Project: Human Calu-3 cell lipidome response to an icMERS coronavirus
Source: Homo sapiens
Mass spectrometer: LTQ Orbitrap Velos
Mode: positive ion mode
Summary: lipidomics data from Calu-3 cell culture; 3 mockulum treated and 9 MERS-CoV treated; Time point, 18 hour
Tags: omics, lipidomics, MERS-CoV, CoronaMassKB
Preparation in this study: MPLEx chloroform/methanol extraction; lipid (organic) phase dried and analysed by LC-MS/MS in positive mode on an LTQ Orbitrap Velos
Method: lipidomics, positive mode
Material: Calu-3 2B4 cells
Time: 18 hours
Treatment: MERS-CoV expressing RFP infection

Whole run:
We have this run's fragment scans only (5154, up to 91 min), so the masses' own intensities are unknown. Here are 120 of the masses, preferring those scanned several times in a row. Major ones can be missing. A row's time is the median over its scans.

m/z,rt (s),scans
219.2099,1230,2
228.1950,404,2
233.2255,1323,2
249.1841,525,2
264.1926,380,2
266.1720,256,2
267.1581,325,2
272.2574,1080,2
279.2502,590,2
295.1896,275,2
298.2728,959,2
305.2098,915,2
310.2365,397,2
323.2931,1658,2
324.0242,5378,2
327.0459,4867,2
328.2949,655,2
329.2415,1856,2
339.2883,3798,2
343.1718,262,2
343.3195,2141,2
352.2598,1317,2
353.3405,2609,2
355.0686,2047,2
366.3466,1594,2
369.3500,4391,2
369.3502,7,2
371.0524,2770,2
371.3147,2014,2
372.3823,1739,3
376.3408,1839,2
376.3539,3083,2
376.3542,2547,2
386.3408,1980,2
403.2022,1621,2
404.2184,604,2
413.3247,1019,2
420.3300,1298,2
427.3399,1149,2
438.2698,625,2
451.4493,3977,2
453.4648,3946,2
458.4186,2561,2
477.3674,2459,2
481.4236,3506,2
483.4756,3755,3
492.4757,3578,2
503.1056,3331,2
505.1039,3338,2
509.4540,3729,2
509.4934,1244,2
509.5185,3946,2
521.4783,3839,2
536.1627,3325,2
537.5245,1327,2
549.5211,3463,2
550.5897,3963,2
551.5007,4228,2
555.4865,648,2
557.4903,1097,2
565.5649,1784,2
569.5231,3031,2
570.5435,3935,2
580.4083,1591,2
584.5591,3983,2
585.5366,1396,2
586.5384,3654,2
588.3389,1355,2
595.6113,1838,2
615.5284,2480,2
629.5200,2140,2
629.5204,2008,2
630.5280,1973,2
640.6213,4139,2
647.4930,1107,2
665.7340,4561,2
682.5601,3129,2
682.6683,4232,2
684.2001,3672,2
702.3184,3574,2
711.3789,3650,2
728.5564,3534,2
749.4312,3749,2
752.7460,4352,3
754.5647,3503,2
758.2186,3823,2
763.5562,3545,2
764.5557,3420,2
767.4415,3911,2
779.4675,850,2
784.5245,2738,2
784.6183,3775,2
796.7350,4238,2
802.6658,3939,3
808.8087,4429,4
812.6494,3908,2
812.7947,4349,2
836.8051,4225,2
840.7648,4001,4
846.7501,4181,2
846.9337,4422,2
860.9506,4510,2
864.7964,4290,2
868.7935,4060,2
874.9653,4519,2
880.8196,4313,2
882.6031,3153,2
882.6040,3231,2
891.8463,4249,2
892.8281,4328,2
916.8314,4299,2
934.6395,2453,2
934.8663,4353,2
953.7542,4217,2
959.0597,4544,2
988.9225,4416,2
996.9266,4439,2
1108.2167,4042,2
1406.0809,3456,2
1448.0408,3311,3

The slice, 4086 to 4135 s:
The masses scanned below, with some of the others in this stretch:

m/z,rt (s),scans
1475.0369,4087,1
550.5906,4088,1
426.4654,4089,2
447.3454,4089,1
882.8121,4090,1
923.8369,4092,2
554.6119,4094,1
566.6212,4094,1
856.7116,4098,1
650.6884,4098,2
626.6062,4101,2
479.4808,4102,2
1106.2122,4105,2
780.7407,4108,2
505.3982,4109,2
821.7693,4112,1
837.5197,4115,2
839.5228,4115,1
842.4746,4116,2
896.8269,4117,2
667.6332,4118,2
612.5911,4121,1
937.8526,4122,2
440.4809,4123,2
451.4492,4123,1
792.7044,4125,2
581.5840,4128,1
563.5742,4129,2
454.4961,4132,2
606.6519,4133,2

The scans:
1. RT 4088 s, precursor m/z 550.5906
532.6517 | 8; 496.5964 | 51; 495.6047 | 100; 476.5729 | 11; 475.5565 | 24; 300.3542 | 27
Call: Best ion formula, uncertain: C37H76NO+. A better scan would help confirm this.

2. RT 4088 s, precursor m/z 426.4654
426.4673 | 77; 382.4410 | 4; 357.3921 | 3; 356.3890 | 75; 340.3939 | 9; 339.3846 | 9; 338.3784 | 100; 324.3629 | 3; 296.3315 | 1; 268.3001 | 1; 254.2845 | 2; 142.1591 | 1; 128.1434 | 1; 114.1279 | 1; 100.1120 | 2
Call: Ion formula C28H60NO+; adduct and structure open. Likely class: Organonitrogen compounds.
Fragment ions: 338.3784 C23H48N+ (C5H12O lost); 340.3939 C23H50N+ (C5H10O lost); 356.3890 C23H50NO+ (C5H10 lost); 382.4410 C26H56N+ (C2H4O lost); 426.4673 C28H60NO+ precursor

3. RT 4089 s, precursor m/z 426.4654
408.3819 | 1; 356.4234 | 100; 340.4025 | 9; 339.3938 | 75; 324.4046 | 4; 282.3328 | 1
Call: Ion formula C28H60NO+; adduct and structure open. A better scan would help confirm this.

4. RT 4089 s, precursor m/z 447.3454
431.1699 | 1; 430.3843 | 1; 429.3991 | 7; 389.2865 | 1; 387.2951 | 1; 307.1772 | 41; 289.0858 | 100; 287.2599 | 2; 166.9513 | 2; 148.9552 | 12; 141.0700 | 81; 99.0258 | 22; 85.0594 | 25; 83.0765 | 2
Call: Best ion formula, uncertain: C28H47O4+. A better scan would help confirm this. Some main peaks are unassigned, so the spectrum may be mixed.

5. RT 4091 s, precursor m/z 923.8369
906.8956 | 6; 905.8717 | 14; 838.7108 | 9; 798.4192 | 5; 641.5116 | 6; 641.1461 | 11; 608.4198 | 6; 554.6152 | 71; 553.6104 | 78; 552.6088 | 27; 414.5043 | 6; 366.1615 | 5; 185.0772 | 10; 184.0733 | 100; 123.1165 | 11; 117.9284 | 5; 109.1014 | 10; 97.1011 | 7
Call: Fragments with one fitting formula: 123.1165 C9H15+, 109.1014 C8H13+, 97.1011 C7H13+. No confident formula. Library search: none.

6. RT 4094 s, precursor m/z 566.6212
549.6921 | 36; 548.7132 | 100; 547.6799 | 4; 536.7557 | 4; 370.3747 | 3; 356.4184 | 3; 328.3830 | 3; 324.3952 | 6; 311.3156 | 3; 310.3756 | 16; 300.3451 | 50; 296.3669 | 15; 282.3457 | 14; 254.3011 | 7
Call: Reads as inorganic or metal-containing ion. A better scan would help confirm this.

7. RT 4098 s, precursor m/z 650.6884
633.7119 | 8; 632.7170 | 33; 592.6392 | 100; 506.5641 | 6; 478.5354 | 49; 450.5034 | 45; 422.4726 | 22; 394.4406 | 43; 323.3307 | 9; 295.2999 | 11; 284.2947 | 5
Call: Reads as inorganic or metal-containing ion. A better scan would help confirm this.

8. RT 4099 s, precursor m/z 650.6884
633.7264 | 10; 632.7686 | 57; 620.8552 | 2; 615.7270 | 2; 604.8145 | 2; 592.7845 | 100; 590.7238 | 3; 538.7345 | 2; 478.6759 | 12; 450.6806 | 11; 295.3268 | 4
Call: Reads as inorganic or metal-containing ion.

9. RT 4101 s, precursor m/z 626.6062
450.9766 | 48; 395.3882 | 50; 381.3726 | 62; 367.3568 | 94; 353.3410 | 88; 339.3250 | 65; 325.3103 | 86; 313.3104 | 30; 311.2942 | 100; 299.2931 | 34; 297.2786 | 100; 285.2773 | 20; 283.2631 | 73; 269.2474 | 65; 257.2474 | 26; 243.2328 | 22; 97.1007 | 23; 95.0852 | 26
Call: Best ion formula, uncertain: C39H80NO4+.
Fragment ions: 95.0852 C7H11+; 97.1007 C7H13+; 243.2328 C15H31O2+; 257.2474 C16H33O2+; 269.2474 C17H33O2+; 283.2631 C18H35O2+; 297.2786 C19H37O2+; 311.2942 C20H39O2+; 313.3104 C20H41O2+; 325.3103 C21H41O2+; 339.3250 C22H43O2+; 353.3410 C23H45O2+; 367.3568 C24H47O2+; 381.3726 C25H49O2+; 395.3882 C26H51O2+

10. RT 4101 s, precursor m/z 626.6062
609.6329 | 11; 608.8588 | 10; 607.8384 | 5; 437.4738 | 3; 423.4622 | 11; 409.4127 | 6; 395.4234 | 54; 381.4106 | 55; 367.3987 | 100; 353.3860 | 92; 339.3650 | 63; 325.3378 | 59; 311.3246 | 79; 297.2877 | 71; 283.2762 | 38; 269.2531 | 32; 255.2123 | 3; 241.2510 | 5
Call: Best ion formula, uncertain: C39H80NO4+.

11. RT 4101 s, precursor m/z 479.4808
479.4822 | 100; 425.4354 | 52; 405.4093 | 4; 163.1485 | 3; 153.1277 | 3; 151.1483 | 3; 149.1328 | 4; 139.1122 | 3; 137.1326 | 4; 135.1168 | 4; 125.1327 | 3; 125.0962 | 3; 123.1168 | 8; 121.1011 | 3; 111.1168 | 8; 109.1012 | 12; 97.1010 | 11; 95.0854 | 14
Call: Best ion formula, uncertain: C32H63O2+.
Fragment ions: 95.0854 C7H11+; 97.1010 C7H13+; 109.1012 C8H13+; 111.1168 C8H15+; 121.1011 C9H13+; 123.1168 C9H15+; 125.0962 C8H13O+; 125.1327 C9H17+; 135.1168 C10H15+; 137.1326 C10H17+; 139.1122 C9H15O+; 149.1328 C11H17+; 151.1483 C11H19+; 153.1277 C10H17O+; 163.1485 C12H19+; 405.4093 C28H53O+ (C4H10O lost); 425.4354 C28H57O2+ (C4H6 lost); 479.4822 C32H63O2+ precursor

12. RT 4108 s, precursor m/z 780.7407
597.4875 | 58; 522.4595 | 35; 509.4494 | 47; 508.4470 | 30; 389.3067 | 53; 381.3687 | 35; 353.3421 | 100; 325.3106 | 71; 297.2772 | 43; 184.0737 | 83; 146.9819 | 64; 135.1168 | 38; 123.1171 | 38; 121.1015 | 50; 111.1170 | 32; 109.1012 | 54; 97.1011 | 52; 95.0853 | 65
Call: Fragments with one fitting formula: 135.1168 C10H15+, 123.1171 C9H15+, 121.1015 C9H13+, 111.1170 C8H15+, 109.1012 C8H13+, 97.1011 C7H13+, 95.0853 C7H11+. No confident formula. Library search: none.

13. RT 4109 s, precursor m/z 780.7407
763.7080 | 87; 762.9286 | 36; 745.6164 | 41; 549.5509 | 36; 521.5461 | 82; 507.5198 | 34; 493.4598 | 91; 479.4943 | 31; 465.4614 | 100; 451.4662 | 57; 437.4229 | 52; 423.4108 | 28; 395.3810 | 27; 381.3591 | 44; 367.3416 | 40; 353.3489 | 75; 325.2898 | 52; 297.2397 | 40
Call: Best ion formula, uncertain: C49H98NO5+.

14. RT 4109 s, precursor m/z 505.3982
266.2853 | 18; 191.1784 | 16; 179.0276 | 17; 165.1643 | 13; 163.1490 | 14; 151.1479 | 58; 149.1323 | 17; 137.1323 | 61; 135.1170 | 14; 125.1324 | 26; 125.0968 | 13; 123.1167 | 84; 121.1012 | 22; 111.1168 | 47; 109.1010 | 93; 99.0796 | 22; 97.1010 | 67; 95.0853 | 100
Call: Best ion formula, uncertain: C30H53N2O4+. A better scan would help confirm this.
Fragment ions: 95.0853 C7H11+; 97.1010 C7H13+; 99.0796 C6H11O+; 109.1010 C8H13+; 111.1168 C8H15+; 121.1012 C9H13+; 123.1167 C9H15+; 125.0968 C8H13O+; 125.1324 C9H17+; 135.1170 C10H15+; 137.1323 C10H17+; 149.1323 C11H17+; 151.1479 C11H19+; 163.1490 C12H19+; 165.1643 C12H21+; 266.2853 C18H36N+

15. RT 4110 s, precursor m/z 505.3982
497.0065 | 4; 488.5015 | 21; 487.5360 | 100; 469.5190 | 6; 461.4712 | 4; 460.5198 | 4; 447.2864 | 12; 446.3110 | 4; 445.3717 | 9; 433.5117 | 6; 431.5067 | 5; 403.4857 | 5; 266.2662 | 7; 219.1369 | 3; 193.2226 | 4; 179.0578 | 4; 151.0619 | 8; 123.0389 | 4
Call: Best ion formula, uncertain: C30H53N2O4+. A better scan would help confirm this. Some main peaks are unassigned, so the spectrum may be mixed.

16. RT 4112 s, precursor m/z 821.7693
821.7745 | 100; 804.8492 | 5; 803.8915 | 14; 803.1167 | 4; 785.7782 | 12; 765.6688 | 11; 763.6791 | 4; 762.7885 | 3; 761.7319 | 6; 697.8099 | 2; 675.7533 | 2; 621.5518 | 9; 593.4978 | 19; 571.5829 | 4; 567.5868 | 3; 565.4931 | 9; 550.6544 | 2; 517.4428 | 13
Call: Best ion formula, uncertain: C51H101N2O5+. This ion alone may not settle the call.

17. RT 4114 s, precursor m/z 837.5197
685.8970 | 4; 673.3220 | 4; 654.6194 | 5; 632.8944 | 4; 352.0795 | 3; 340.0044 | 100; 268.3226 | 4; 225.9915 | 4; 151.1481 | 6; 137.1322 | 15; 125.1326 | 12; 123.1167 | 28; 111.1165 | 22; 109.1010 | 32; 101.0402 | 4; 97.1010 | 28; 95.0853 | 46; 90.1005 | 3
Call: Fragments with one fitting formula: 151.1481 C11H19+, 137.1322 C10H17+, 125.1326 C9H17+, 123.1167 C9H15+, 111.1165 C8H15+, 109.1010 C8H13+, 97.1010 C7H13+, 95.0853 C7H11+. No confident formula. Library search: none.

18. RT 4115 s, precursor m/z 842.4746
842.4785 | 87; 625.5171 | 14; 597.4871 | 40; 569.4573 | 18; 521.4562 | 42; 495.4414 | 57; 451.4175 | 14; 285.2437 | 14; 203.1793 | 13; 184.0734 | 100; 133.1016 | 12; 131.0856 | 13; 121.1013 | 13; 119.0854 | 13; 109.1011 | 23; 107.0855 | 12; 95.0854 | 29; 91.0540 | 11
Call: Fragments with one fitting formula: 133.1016 C10H13+, 131.0856 C10H11+, 121.1013 C9H13+, 119.0854 C9H11+, 109.1011 C8H13+, 107.0855 C8H11+, 95.0854 C7H11+, 91.0540 C7H7+. No confident formula. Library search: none.

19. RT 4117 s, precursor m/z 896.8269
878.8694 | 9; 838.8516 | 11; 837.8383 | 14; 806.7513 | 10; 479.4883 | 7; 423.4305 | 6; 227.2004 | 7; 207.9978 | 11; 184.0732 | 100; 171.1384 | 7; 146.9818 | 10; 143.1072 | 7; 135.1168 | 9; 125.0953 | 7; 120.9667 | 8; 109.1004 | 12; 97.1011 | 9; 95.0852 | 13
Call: Fragments with one fitting formula: 171.1384 C10H19O2+, 143.1072 C8H15O2+, 135.1168 C10H15+, 97.1011 C7H13+, 95.0852 C7H11+. No confident formula. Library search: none.

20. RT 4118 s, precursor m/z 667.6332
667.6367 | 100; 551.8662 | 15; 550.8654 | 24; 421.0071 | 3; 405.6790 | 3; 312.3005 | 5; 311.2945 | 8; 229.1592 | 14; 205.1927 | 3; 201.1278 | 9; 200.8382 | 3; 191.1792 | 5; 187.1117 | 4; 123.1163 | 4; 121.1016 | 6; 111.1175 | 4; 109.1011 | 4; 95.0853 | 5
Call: Fragments with one fitting formula: 123.1163 C9H15+, 121.1016 C9H13+, 111.1175 C8H15+, 109.1011 C8H13+, 95.0853 C7H11+. No confident formula. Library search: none.

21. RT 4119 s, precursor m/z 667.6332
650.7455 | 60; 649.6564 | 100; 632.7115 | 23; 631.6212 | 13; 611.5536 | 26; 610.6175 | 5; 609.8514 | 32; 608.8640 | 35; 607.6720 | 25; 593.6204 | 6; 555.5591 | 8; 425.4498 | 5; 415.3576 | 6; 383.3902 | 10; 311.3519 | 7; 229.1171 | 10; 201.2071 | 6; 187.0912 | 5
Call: Reads as inorganic or metal-containing ion.

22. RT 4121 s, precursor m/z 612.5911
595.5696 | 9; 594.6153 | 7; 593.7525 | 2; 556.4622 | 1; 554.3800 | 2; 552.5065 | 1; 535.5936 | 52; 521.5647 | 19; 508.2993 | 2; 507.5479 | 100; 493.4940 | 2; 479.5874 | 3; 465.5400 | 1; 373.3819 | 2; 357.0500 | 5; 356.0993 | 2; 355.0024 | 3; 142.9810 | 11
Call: Ion formula C38H78NO4+; adduct and structure open.
Fragment ions: 507.5479 C35H71O+ (C3H7NO3 lost); 521.5647 C36H73O+ (C2H5NO3 lost)
Candidates for C38H74O4 [M+NH4]+, with the chance of each: Glycol distearate, CCCCCCCCCCCCCCCCCC(=O)OCCOC(=O)CCCCCCCCCCCCCCCCC, p=0.04; 3-docosanoyloxyhexadecanoic acid, CCCCCCCCCCCCCCCCCCCCCC(=O)OC(CCCCCCCCCCCCC)CC(=O)O, p=0.04; 3-tetracosanoyloxytetradecanoic acid, CCCCCCCCCCCCCCCCCCCCCCCC(=O)OC(CCCCCCCCCCC)CC(=O)O, p=0.04; something else, p=0.88

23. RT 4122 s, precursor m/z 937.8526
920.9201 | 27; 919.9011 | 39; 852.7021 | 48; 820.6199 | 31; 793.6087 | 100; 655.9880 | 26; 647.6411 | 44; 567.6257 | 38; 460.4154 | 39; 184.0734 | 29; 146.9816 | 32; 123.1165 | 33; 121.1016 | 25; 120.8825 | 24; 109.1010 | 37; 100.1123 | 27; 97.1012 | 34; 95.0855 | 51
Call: Best ion formula, uncertain: C62H113O5+.

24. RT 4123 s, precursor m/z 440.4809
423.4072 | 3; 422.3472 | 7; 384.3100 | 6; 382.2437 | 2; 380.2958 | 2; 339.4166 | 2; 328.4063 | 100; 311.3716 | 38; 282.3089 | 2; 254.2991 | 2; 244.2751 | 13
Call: Ion formula C29H62NO+; adduct and structure open. A better scan would help confirm this.

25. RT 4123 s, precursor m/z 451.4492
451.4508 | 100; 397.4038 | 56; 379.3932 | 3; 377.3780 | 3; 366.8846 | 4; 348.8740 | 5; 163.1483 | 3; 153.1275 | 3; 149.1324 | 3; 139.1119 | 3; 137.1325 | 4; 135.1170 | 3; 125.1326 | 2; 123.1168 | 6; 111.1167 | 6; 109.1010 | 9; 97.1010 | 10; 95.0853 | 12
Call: Best ion formula, uncertain: C30H59O2+. A better scan would help confirm this.
Fragment ions: 95.0853 C7H11+; 97.1010 C7H13+; 109.1010 C8H13+; 111.1167 C8H15+; 123.1168 C9H15+; 125.1326 C9H17+; 135.1170 C10H15+; 137.1325 C10H17+; 139.1119 C9H15O+; 149.1324 C11H17+; 153.1275 C10H17O+; 163.1483 C12H19+; 377.3780 C26H49O+ (C4H10O lost); 379.3932 C26H51O+ (C4H8O lost); 397.4038 C26H53O2+ (C4H6 lost); 451.4508 C30H59O2+ precursor
Candidates for C30H58O2 [M+H]+, with the chance of each: Cetyl myristoleate, CCCCC=CCCCCCCCC(=O)OCCCCCCCCCCCCCCCC, p=0.04; decyl icos-5-enoate, CCCCCCCCCCCCCCC=CCCCC(=O)OCCCCCCCCCC, p=0.03; Lauryl oleate, CCCCCCCCC=CCCCCCCCC(=O)OCCCCCCCCCCCC, p=0.03; something else, p=0.90

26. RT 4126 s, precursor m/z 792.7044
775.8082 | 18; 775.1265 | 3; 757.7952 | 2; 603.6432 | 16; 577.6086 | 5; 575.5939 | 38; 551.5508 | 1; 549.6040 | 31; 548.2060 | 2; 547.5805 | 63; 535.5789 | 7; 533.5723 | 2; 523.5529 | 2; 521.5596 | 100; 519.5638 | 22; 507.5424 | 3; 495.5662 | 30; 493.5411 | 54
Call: Best ion formula, uncertain: C49H94NO6+.

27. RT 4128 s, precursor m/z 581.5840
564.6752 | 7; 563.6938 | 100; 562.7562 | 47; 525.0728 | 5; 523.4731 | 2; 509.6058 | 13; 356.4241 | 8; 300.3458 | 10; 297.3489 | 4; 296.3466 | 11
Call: Best ion formula, uncertain: C38H77O3+. This ion alone may not settle the call.

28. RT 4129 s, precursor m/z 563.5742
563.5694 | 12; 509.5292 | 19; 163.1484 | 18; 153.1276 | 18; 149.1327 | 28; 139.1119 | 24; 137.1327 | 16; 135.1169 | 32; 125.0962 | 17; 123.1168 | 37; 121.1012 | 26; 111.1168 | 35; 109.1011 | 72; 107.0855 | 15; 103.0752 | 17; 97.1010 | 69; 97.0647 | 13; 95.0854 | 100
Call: Best ion formula, uncertain: C38H75O2+. A better scan would help confirm this.
Fragment ions: 95.0854 C7H11+; 97.0647 C6H9O+; 97.1010 C7H13+; 103.0752 C5H11O2+; 107.0855 C8H11+; 109.1011 C8H13+; 111.1168 C8H15+; 121.1012 C9H13+; 123.1168 C9H15+; 125.0962 C8H13O+; 135.1169 C10H15+; 137.1327 C10H17+; 139.1119 C9H15O+; 149.1327 C11H17+; 153.1276 C10H17O+; 163.1484 C12H19+; 509.5292 C34H69O2+ (C4H6 lost)

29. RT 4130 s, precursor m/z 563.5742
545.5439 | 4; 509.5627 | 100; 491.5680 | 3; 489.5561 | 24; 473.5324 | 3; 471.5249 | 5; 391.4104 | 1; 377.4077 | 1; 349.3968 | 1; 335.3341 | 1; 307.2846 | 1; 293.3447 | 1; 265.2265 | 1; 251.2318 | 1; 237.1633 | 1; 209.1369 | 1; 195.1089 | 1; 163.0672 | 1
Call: Best ion formula, uncertain: C38H75O2+. A better scan would help confirm this.

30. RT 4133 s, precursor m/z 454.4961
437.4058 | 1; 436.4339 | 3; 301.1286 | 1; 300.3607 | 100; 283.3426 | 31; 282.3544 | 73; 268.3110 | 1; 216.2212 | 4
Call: Ion formula C30H64NO+; adduct and structure open. A better scan would help confirm this. Some main peaks are unassigned, so the spectrum may be mixed.

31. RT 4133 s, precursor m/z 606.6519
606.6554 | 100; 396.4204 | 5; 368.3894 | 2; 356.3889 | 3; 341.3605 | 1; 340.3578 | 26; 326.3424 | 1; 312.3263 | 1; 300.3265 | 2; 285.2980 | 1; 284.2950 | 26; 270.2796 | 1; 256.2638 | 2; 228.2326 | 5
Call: Best ion formula, uncertain: C41H84NO+.
Fragment ions: 228.2326 C14H30NO+; 256.2638 C16H34NO+; 284.2950 C18H38NO+; 300.3265 C19H42NO+; 312.3263 C20H42NO+; 340.3578 C22H46NO+; 356.3889 C23H50NO+; 368.3894 C24H50NO+; 396.4204 C26H54NO+; 606.6554 C41H84NO+ precursor
Candidates for C41H83NO [M+H]+, with the chance of each: CCCCCCCCCCCCCCCCCCCCCC(=O)NCCCCCCCCCCCCCCCCCCC (in silico), p=0.07; CCCCCCCCCCCCCCCCCCCCCCCNC(=O)CCCCCCCCCCCCCCCCC (in silico), p=0.05; something else, p=0.88

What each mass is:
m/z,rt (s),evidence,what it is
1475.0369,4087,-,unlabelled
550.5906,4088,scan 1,tentatively C37H76NO+
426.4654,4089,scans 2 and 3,C28H60NO+
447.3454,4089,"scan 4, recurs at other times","tentatively C28H47O4+ (the spectrum may be mixed) (perhaps background, or a peak's tail)"
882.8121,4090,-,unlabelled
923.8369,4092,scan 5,unlabelled
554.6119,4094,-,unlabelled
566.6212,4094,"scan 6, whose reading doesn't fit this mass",unlabelled
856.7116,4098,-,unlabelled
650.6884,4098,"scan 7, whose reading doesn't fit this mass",unlabelled
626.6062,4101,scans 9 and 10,tentatively C39H80NO4+
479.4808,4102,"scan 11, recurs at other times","tentatively C32H63O2+ (perhaps background, or a peak's tail)"
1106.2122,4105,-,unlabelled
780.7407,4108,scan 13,tentatively C49H98NO5+
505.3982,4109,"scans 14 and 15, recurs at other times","tentatively C30H53N2O4+ (perhaps background, or a peak's tail)"
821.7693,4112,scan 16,tentatively C51H101N2O5+
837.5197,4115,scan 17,unlabelled
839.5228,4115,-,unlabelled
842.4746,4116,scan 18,unlabelled
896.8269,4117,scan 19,unlabelled
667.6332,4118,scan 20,unlabelled
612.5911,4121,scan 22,C38H78NO4+
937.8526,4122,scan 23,tentatively C62H113O5+
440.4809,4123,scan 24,probably C29H62NO+
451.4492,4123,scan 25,tentatively C30H59O2+
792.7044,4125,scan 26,tentatively C49H94NO6+
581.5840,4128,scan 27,tentatively C38H77O3+
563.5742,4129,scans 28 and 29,tentatively C38H75O2+
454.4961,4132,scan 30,probably C30H64NO+ (the spectrum may be mixed)
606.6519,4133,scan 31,tentatively C41H84NO+